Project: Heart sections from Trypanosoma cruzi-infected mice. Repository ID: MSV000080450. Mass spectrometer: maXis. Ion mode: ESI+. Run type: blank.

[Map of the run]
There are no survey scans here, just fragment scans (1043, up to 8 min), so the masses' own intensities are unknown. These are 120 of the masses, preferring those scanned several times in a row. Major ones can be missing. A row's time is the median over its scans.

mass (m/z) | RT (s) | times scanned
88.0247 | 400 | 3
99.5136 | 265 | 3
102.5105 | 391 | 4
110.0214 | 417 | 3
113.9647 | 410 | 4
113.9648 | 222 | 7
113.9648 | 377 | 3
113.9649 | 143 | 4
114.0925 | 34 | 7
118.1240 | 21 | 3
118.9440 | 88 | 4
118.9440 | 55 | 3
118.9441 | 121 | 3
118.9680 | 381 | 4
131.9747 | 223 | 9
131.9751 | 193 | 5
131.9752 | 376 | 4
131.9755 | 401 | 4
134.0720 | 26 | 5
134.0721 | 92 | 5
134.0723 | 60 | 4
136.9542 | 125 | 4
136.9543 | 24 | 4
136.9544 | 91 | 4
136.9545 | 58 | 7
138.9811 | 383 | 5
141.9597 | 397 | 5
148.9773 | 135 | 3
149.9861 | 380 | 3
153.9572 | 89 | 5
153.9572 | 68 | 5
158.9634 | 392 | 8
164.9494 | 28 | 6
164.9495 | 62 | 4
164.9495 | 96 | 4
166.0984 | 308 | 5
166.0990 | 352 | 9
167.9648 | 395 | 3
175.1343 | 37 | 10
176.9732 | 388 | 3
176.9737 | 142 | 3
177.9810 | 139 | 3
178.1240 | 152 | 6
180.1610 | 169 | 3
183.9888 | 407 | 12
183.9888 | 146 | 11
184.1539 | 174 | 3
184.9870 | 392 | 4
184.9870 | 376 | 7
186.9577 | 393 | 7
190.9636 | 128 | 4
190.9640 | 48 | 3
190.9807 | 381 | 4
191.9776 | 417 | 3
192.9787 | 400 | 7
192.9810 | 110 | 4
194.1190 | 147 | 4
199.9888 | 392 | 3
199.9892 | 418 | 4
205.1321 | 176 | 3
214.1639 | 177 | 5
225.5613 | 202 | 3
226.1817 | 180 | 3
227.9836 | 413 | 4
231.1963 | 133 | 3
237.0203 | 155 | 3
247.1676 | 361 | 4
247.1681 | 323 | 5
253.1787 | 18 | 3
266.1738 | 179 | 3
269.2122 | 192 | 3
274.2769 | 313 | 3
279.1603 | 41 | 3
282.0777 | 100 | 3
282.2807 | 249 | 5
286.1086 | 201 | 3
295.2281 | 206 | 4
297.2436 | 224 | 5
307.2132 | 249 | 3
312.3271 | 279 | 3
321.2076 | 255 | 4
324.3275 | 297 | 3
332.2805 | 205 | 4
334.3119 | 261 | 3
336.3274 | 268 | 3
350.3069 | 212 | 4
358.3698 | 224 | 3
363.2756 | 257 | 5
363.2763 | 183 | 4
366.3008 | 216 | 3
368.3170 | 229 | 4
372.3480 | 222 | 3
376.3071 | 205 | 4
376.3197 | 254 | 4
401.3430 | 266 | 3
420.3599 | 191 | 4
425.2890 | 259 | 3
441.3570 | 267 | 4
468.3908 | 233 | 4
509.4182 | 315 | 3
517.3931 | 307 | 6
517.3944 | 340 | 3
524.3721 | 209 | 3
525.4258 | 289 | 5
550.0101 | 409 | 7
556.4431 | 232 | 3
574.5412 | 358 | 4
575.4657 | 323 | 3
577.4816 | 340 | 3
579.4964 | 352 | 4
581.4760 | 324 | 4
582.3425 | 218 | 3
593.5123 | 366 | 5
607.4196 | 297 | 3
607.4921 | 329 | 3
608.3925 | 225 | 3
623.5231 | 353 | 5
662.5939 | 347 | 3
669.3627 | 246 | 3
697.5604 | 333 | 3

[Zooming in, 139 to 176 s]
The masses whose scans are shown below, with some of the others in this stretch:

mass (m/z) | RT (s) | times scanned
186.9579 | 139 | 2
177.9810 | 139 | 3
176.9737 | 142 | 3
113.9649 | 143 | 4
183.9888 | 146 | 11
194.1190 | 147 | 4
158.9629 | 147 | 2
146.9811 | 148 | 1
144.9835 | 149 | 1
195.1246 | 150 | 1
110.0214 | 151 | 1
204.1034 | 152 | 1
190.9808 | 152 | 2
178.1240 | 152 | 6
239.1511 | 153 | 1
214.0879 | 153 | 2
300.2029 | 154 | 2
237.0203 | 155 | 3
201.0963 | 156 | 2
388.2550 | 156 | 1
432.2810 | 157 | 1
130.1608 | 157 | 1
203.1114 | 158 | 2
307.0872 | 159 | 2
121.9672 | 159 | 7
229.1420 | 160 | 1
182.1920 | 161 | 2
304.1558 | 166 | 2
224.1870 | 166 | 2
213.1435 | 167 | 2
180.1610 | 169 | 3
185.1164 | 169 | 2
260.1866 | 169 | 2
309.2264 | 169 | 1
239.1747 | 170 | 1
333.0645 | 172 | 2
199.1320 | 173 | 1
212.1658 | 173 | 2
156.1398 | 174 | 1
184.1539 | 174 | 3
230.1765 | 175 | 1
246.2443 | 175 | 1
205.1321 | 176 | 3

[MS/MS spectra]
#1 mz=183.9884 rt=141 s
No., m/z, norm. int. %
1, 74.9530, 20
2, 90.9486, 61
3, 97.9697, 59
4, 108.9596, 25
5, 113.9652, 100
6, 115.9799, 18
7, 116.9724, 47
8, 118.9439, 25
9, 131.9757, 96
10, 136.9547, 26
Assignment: Likely inorganic or metal-containing ion.

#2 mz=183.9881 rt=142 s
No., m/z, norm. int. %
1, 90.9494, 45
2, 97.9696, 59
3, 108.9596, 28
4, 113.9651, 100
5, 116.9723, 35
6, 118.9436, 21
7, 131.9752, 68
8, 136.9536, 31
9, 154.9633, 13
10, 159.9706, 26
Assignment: Likely inorganic or metal-containing ion.

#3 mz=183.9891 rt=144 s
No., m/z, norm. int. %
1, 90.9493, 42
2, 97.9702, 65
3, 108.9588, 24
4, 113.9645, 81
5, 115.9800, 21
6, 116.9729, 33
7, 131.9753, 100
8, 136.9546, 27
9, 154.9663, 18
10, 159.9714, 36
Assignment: Likely inorganic or metal-containing ion.

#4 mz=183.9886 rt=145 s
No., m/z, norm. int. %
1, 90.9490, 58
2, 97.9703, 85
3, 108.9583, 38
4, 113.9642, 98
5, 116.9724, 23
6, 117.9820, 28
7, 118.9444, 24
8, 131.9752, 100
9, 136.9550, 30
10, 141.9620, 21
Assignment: Likely inorganic or metal-containing ion.

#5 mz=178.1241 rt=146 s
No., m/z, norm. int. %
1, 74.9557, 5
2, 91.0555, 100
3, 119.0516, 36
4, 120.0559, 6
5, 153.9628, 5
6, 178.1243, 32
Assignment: Neutral losses: C3H9N to 119.0516. Composition C11H16NO+; not identified further. A better scan would help confirm this.

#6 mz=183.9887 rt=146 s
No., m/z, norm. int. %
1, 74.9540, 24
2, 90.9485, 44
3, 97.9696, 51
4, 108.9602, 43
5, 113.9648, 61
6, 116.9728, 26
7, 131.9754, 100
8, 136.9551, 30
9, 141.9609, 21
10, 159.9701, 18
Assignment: Likely inorganic or metal-containing ion.

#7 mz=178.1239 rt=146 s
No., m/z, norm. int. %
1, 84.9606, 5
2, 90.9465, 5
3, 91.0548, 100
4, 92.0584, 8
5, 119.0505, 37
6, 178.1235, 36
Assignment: Neutral losses: C3H9N to 119.0505. Composition C11H16NO+; not identified further. A better scan would help confirm this.

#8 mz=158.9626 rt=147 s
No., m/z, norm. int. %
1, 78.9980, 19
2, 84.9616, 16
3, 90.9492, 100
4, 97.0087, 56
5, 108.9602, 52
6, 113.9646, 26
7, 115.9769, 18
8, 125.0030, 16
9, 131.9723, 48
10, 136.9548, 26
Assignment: Likely salt cluster ion.

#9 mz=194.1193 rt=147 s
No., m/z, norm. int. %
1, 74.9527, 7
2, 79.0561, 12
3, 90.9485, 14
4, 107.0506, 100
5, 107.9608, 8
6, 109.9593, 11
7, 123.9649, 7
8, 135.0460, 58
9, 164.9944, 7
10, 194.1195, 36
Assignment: Composition C11H16NO2+; not identified further.

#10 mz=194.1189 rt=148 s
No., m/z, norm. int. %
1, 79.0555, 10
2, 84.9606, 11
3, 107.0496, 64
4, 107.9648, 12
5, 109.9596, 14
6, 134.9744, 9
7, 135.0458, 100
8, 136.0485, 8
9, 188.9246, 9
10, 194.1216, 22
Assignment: Fragment formulas: 135.0458 C8H7O2+, 107.0496 C7H7O+, 79.0555 C6H7+. Composition C11H16NO2+; not identified further.

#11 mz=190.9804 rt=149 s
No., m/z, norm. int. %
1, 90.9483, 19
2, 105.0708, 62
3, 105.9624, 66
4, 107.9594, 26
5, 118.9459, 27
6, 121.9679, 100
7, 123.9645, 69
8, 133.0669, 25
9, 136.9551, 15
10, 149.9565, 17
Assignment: No confident formula. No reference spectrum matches.

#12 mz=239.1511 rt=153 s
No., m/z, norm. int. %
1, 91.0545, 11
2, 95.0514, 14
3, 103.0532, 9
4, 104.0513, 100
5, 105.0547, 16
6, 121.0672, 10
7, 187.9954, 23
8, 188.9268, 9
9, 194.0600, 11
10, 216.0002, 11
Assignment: Small ions: 91.0545 C7H7+. No confident formula. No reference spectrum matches.

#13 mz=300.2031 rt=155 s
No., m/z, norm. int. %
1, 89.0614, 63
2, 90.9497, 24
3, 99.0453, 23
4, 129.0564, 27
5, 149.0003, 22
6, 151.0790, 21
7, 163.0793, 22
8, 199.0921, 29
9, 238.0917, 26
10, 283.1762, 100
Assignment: Neutral losses: NH3 to 283.1762. Small ions: 99.0453 C5H7O2+, 89.0614 C4H9O2+. Possible markers: 89.0614 (polyethylene glycol unit). No confident formula. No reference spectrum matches.

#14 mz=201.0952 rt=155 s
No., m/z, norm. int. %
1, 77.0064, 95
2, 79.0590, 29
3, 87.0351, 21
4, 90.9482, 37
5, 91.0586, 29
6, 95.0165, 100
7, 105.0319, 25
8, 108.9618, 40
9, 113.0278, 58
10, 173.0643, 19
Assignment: Neutral losses: C2H4 to 173.0643. No confident formula. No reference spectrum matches.

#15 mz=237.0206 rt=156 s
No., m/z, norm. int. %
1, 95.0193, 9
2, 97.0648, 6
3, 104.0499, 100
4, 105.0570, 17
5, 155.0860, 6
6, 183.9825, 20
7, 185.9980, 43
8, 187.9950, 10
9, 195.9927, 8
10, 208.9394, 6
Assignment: No confident formula. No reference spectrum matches.

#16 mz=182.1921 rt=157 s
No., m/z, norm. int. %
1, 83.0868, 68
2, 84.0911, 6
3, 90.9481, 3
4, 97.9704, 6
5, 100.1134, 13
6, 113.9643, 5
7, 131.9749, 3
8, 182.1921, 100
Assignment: Ion formula probably C12H24N+. A better scan would help confirm this.

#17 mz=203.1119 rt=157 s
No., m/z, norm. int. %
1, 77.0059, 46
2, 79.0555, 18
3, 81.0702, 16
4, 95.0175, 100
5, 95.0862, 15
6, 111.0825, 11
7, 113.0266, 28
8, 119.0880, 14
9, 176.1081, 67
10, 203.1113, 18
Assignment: Small ions: 95.0862 C7H11+, 81.0702 C6H9+. No confident formula. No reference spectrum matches.

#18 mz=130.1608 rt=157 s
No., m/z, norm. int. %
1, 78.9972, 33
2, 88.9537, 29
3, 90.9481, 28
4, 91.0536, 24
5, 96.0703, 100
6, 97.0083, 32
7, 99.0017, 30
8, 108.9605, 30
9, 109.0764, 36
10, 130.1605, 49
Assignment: No confident formula. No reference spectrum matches.

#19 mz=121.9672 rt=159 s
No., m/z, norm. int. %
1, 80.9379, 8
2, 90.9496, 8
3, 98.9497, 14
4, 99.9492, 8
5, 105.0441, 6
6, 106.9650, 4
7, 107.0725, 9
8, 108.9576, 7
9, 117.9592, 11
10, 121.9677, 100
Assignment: Likely inorganic or metal-containing ion. A better scan would help confirm this.

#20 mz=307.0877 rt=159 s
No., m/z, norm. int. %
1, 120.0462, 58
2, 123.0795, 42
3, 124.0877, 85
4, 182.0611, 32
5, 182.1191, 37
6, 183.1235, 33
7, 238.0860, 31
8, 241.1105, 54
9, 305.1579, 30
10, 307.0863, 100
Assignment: Ion formula probably C13H15N4O3S+.
Candidates for C13H14N4O3S [M+H]+, with the chance of each: formylsulfamethin, Cc1cc(NS(=O)(=O)c2ccc(NC=O)cc2)nc(C)n1 16%; Cc1cc(C)nc(NS(=O)(=O)c2ccc(NC=O)cc2)n1 7%; C=Nc1ccc(S(=O)(=O)Nc2nc(C)cc(C)n2)cc1O (in silico) 7%; none of these 70%

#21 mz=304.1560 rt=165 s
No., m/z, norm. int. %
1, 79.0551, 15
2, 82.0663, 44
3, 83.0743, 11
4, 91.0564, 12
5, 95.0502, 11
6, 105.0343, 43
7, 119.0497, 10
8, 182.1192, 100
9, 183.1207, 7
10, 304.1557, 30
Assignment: [M+H]+ of C17H21NO4. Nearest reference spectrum Cocaine, COC(=O)C1C(OC(=O)c2ccccc2)CC2CCC1N2C; the fit is partial, so an isomer is as likely. (Benzenoids / Benzene and substituted derivatives)

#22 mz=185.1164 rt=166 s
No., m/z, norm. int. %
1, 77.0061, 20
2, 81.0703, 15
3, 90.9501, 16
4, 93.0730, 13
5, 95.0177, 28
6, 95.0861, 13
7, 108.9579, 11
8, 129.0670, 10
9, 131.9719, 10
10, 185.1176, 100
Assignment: Small ions: 95.0861 C7H11+, 81.0703 C6H9+. No confident formula. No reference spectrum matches.

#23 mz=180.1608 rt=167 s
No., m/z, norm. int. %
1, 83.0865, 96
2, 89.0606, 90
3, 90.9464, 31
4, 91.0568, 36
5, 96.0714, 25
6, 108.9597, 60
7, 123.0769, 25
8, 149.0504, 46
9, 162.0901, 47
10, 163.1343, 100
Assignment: Neutral losses: NH3 to 163.1343. No confident formula. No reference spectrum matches.

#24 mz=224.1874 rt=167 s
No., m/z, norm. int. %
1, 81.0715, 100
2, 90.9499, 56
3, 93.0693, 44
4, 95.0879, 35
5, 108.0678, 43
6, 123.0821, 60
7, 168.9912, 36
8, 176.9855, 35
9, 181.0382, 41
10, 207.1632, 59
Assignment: No confident formula. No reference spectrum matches.

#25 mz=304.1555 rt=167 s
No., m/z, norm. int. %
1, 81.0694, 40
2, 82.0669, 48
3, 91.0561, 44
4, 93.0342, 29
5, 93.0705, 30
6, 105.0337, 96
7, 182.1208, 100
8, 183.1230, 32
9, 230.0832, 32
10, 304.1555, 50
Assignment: Composition C17H22NO4+; not identified further. Likely class: Benzene and substituted derivatives.

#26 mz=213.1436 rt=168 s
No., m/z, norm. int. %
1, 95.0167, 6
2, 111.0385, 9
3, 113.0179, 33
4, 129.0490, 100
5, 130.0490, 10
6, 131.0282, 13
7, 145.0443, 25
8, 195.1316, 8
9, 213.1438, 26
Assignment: Ranked ion formulas (unconfirmed): C11H21N2S+ 0.30. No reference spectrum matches.

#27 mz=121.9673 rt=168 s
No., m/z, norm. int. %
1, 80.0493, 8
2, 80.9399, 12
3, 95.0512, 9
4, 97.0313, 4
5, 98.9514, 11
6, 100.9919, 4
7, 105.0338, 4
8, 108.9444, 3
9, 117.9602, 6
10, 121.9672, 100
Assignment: Likely inorganic or metal-containing ion. A better scan would help confirm this.

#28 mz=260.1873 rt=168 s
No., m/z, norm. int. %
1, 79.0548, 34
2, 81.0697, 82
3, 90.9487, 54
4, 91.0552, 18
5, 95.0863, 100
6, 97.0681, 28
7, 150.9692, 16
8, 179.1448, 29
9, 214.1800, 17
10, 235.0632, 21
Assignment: Neutral losses: CH2O2 to 214.1800. Ion formula probably C13H26NO4+. Much of the strong signal is not assigned to this ion.

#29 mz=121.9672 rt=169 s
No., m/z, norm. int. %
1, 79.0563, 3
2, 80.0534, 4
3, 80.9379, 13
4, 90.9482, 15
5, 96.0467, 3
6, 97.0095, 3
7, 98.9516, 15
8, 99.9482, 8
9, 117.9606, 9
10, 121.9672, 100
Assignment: Likely inorganic or metal-containing ion.

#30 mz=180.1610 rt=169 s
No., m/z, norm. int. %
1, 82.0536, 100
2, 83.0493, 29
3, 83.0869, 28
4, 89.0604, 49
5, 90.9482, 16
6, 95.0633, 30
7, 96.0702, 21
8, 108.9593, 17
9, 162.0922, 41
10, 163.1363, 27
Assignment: No confident formula. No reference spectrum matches.

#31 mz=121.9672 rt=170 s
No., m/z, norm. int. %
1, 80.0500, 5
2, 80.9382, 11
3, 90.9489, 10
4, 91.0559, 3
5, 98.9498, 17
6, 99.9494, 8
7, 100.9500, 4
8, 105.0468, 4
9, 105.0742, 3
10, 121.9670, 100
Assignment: Likely inorganic or metal-containing ion.

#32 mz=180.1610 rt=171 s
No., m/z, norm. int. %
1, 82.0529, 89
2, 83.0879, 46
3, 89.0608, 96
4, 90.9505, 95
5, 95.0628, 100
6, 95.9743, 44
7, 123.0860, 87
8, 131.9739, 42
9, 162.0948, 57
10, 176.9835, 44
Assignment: No confident formula. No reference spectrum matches.

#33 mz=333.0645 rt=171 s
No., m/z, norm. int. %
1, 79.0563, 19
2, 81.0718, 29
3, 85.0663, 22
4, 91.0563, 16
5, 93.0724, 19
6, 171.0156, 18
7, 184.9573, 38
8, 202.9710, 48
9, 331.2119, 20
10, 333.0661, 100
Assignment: Composition C12H14N4NaO4S+; not identified further. Another ion of the same compound would help confirm this.

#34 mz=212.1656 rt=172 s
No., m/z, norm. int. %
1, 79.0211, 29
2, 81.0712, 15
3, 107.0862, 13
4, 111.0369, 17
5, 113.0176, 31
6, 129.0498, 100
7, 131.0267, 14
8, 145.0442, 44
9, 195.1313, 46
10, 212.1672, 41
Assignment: Ion formula probably C12H22NO2+. A better scan would help confirm this. Much of the strong signal is not assigned to this ion.

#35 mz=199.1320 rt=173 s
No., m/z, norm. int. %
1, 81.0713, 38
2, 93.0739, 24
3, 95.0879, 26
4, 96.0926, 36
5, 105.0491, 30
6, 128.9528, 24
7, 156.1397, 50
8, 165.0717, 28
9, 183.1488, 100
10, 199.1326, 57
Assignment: No confident formula. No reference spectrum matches.

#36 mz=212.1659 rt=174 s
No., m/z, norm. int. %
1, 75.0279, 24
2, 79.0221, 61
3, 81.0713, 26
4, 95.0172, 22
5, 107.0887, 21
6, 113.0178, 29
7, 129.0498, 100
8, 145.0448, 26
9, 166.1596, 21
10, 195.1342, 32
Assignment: Neutral losses: CH2O2 to 166.1596. Assigned product ions: 166.1596 C11H20N+, 81.0713 C6H9+. Ion formula probably C12H22NO2+. Much of the strong signal is not assigned to this ion.

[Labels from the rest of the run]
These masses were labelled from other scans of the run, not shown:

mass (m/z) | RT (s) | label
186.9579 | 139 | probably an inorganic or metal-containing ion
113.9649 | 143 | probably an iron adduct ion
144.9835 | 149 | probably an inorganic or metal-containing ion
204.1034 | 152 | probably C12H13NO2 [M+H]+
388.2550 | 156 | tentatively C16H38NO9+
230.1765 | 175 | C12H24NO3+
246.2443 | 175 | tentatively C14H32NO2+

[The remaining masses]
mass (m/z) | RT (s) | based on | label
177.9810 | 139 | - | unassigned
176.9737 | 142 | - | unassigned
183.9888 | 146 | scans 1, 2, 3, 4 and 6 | probably an inorganic or metal-containing ion
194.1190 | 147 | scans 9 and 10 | C11H16NO2+
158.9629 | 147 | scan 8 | probably a salt cluster ion
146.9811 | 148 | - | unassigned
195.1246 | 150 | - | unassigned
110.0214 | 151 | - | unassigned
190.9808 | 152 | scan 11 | unassigned
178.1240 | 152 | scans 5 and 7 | probably C11H16NO+
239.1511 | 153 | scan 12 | unassigned
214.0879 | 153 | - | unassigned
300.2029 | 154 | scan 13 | unassigned
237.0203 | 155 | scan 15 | unassigned
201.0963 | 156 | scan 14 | unassigned
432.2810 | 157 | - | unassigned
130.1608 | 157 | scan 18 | unassigned
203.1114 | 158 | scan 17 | unassigned
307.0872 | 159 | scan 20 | tentatively C13H15N4O3S+
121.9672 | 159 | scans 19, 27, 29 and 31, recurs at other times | probably an inorganic or metal-containing ion (perhaps background, or a peak's tail)
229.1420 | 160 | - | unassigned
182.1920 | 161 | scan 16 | tentatively C12H24N+
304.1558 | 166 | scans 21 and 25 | tentatively Cocaine or an isomer, C17H21NO4 [M+H]+
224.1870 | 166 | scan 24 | unassigned
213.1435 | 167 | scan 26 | unassigned
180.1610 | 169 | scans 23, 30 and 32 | unassigned
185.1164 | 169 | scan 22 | unassigned
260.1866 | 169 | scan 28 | tentatively C13H26NO4+ (the spectrum may be mixed)
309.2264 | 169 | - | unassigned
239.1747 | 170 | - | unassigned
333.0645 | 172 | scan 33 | probably C12H14N4NaO4S+
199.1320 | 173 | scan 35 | unassigned
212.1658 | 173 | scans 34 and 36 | tentatively C12H22NO2+ (the spectrum may be mixed)
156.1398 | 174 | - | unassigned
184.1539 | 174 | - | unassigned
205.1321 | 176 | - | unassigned